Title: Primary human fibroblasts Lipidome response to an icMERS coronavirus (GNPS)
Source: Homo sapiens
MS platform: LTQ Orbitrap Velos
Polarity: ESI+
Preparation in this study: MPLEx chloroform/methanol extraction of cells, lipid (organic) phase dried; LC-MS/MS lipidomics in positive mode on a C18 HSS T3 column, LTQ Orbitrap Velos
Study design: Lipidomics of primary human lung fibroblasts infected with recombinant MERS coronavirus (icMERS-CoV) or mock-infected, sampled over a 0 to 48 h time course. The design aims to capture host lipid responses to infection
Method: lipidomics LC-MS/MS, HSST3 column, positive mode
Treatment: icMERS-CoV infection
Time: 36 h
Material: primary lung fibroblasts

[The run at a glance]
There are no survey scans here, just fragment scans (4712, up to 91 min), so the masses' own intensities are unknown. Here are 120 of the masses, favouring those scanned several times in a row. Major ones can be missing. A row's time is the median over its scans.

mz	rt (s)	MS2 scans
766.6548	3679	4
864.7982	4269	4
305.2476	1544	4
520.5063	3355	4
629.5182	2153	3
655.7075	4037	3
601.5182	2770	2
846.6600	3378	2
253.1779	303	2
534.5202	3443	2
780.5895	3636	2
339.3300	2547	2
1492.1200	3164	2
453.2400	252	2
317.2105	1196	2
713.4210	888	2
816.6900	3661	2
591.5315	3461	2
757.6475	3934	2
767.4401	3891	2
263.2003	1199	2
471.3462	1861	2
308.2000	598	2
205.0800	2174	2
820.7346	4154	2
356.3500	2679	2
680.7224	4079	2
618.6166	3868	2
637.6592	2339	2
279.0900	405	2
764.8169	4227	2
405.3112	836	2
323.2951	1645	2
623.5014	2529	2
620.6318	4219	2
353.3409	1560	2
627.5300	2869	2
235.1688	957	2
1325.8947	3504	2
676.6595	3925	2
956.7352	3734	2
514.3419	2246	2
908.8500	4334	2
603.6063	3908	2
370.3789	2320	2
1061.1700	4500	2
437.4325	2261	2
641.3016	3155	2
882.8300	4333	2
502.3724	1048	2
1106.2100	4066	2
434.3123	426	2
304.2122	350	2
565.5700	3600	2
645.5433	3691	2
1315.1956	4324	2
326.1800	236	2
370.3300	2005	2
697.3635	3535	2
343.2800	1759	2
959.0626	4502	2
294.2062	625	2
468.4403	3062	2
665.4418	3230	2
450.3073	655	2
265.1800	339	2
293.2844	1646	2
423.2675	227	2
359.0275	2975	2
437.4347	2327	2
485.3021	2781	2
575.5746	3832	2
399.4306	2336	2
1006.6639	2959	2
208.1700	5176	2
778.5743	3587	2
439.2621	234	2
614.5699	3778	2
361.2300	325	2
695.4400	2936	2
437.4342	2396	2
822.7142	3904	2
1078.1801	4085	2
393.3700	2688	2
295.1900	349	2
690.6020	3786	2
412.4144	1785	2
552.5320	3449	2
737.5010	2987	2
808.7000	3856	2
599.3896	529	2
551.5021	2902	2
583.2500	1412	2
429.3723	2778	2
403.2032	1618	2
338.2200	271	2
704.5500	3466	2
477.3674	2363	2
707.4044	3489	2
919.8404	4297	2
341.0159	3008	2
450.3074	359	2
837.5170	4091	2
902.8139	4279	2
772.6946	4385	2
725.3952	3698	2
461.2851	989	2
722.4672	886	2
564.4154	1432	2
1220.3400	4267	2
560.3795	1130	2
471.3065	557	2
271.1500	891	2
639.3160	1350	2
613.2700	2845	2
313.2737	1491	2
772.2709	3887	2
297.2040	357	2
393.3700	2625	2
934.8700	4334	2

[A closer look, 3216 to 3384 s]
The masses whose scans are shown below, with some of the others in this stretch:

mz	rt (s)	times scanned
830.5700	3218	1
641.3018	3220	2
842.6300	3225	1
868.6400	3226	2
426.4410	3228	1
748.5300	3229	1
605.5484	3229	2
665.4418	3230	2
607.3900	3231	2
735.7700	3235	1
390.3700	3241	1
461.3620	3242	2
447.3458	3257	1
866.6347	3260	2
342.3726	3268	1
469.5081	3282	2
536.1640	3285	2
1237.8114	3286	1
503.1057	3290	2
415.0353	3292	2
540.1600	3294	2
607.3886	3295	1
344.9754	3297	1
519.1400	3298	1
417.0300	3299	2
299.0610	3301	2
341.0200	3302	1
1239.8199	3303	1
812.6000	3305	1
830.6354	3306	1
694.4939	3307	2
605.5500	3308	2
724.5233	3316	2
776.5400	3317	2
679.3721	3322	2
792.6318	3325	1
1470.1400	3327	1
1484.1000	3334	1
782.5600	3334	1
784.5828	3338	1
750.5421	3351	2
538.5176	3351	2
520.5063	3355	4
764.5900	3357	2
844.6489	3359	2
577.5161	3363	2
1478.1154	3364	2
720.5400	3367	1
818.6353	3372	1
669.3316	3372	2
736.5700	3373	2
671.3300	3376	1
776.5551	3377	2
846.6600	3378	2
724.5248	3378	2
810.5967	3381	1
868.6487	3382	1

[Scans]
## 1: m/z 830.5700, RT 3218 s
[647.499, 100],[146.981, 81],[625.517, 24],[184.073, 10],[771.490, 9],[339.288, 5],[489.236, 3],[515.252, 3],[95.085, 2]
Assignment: Likely formula C46H82NO8P ([M+Na]+, ion C46H82NNaO8P+). Likely class: Glycerophospholipids.
Peaks: 771.490 = C43H73NaO8P+; 146.981 = C2H5NaO4P+

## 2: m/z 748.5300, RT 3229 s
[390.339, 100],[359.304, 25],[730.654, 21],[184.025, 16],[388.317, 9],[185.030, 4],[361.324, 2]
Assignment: Tentative composition C43H75NO7P+. A better scan would help confirm this.

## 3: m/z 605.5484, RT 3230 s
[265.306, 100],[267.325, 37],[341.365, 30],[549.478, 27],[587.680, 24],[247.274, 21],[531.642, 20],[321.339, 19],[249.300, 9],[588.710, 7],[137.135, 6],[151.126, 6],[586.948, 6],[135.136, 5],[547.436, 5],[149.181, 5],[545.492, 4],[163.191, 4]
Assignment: Ion formula C39H73O4+; adduct and structure open. A better scan would help confirm this.

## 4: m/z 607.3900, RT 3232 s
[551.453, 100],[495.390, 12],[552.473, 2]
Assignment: Tentative composition C38H56O4P+. A better scan would help confirm this. Some main peaks are unassigned, so the spectrum may be mixed.

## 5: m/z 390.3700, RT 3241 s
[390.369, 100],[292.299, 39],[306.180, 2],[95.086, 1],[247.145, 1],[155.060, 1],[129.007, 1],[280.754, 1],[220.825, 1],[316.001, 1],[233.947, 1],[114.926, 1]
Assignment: Ranked ion formulas (unconfirmed): C26H48NO+ 0.22.

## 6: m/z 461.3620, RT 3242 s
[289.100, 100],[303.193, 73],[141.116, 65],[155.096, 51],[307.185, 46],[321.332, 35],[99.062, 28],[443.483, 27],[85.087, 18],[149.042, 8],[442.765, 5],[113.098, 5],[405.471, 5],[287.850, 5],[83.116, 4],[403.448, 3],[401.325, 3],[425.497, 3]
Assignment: Ion formula C29H49O4+; adduct and structure open. A better scan would help confirm this. Some main peaks are unassigned, so the spectrum may be mixed.

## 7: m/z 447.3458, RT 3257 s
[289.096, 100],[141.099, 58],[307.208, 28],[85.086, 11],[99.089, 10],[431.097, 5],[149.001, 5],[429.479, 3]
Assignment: Tentative composition C28H47O4+. A better scan would help confirm this. Some main peaks are unassigned, so the spectrum may be mixed.

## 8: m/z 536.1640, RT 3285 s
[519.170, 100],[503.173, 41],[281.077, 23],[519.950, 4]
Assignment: Reads as siloxane background ion. A better scan would help confirm this.

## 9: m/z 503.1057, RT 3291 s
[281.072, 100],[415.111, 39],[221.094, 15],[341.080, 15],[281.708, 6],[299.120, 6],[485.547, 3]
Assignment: Reads as siloxane background ion. A better scan would help confirm this.

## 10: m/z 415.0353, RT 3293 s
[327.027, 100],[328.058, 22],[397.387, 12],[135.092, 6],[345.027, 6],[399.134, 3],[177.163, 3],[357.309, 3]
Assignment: Reads as inorganic or metal-containing ion. A better scan would help confirm this.

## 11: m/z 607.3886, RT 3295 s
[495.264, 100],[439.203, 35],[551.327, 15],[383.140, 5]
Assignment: Likely formula C38H55O4P ([M+H]+, ion C38H56O4P+). Likely class: Organic phosphoric acids and derivatives.
Peaks: 551.327 = C34H48O4P+; 495.264 = C30H40O4P+; 439.203 = C26H32O4P+; 383.140 = C22H24O4P+
Structure candidates for C38H55O4P [M+H]+, most likely first: 16% CC(C)(C)c1ccc(OP(=O)(Oc2ccc(C(C)(C)C)cc2C(C)(C)C)Oc2ccc(C(C)(C)C)cc2C(C)(C)C)cc1 (in silico); 4% (2-tert-butylphenyl) bis(2,4-ditert-butylphenyl) phosphate, CC(C)(C)c1ccc(OP(=O)(Oc2ccccc2C(C)(C)C)Oc2ccc(C(C)(C)C)cc2C(C)(C)C)c(C(C)(C)C)c1; 80% other

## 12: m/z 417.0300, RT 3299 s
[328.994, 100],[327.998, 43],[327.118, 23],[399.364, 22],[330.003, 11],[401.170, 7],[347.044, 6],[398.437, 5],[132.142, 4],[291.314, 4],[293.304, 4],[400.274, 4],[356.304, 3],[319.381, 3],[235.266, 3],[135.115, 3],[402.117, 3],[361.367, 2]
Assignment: Reads as inorganic or metal-containing ion. A better scan would help confirm this.

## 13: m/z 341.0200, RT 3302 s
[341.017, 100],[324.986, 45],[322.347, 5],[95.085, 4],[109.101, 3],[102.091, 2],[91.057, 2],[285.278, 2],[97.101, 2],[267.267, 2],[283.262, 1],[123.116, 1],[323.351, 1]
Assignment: Low-mass fragments fit 109.101 C8H13+, 95.085 C7H11+. Ranked ion formulas (unconfirmed): C15H18BrO2S+ 0.12.

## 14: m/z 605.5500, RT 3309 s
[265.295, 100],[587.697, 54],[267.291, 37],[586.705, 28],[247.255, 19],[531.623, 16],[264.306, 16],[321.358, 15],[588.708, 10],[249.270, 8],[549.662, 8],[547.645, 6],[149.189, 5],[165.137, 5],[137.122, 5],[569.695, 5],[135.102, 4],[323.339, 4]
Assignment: Tentative composition C39H73O4+. A better scan would help confirm this.

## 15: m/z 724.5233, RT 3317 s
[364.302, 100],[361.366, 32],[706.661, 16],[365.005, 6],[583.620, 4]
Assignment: Ion formula C41H75NO7P+; adduct and structure open. A better scan would help confirm this.

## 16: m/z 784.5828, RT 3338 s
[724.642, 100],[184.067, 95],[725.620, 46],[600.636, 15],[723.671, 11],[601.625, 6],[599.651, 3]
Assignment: Tentative composition C44H83NO8P+. Some main peaks are unassigned, so the spectrum may be mixed.

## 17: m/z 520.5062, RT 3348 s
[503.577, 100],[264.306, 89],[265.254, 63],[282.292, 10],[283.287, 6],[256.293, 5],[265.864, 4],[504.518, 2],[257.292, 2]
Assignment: Ion formula C34H66NO2+; adduct and structure open. A better scan would help confirm this. Some main peaks are unassigned, so the spectrum may be mixed.

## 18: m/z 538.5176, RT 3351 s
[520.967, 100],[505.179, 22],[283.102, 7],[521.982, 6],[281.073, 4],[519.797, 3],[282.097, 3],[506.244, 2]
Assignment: Tentative composition C34H68NO3+. A better scan would help confirm this. Some main peaks are unassigned, so the spectrum may be mixed.

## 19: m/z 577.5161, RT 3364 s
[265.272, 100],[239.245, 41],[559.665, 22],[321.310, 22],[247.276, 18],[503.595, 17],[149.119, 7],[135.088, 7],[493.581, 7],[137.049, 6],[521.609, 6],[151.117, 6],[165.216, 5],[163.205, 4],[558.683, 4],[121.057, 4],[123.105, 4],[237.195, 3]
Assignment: Ion formula C37H69O4+; adduct and structure open. A better scan would help confirm this.

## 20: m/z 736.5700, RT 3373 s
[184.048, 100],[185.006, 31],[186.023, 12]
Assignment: Tentative composition C43H78NO8+. A better scan would help confirm this. Some main peaks are unassigned, so the spectrum may be mixed.

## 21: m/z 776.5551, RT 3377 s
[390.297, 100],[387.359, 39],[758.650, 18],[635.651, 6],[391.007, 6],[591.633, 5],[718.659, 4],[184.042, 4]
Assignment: A weak lead: PE 40:5, C45H80NO8P, [M+H-H2O]+.
Peaks: 390.297 = C24H40NO3+; 387.359 = C27H47O+

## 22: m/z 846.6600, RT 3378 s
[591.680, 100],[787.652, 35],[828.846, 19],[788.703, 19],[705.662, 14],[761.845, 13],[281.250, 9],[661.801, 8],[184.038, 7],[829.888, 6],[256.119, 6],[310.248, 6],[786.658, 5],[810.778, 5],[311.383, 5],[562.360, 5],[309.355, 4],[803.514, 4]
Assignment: Tentative composition C54H88NO6+. A better scan would help confirm this. Some main peaks are unassigned, so the spectrum may be mixed.

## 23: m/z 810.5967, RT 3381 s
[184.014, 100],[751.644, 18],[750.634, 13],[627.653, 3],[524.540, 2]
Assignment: Likely formula C46H84NO8P ([M+H]+, ion C46H85NO8P+). A better scan would help confirm this.
Peaks: 184.014 = C7H7NO3P+

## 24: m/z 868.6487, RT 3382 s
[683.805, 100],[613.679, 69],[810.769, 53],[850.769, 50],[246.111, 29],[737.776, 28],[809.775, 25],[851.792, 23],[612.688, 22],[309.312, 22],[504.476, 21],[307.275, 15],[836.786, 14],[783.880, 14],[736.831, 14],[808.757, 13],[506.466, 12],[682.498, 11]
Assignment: Tentative composition C54H87NNaO6+. Another ion of the same compound would help confirm this. Some main peaks are unassigned, so the spectrum may be mixed.

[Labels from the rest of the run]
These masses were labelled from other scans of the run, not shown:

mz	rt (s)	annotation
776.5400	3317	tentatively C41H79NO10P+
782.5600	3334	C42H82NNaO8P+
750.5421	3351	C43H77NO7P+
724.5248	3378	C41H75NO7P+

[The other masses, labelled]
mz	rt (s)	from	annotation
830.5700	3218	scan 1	probably C46H82NO8P [M+Na]+
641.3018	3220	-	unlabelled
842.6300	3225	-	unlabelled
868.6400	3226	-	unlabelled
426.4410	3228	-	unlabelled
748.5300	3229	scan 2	tentatively C43H75NO7P+
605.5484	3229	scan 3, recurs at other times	probably C39H73O4+ (perhaps background, or a peak's tail)
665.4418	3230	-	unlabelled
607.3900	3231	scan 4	tentatively C38H56O4P+ (the spectrum may be mixed)
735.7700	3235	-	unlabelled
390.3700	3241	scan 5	unlabelled
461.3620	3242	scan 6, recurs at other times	probably C29H49O4+ (the spectrum may be mixed) (perhaps background, or a peak's tail)
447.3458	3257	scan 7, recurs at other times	tentatively C28H47O4+ (the spectrum may be mixed) (perhaps background, or a peak's tail)
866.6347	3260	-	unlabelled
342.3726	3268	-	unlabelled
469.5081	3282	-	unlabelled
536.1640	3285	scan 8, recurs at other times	probably a siloxane background ion (perhaps background, or a peak's tail)
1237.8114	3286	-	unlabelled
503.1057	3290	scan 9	probably a siloxane background ion
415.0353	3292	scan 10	probably an inorganic or metal-containing ion
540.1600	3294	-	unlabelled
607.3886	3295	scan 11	probably C38H55O4P [M+H]+
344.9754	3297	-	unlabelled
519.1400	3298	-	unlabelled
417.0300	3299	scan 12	probably an inorganic or metal-containing ion
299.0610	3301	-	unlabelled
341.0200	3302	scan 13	unlabelled
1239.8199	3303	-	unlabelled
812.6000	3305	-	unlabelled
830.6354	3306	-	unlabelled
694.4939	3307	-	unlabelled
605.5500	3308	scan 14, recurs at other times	tentatively C39H73O4+ (perhaps background, or a peak's tail)
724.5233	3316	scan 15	probably C41H75NO7P+
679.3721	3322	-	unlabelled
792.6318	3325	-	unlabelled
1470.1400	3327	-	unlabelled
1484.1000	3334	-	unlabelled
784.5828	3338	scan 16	tentatively C44H83NO8P+ (the spectrum may be mixed)
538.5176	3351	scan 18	tentatively C34H68NO3+ (the spectrum may be mixed)
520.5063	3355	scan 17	probably C34H66NO2+ (the spectrum may be mixed)
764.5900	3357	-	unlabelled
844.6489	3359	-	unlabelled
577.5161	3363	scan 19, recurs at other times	probably C37H69O4+ (perhaps background, or a peak's tail)
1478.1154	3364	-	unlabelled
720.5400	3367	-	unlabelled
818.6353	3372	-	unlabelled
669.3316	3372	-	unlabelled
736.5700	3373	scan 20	tentatively C43H78NO8+ (the spectrum may be mixed)
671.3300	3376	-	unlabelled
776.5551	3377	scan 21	tentatively PE 40:5, C45H80NO8P [M+H-H2O]+
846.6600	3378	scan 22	tentatively C54H88NO6+ (the spectrum may be mixed)
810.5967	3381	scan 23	probably C46H84NO8P [M+H]+
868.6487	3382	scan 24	tentatively C54H87NNaO6+ (the spectrum may be mixed)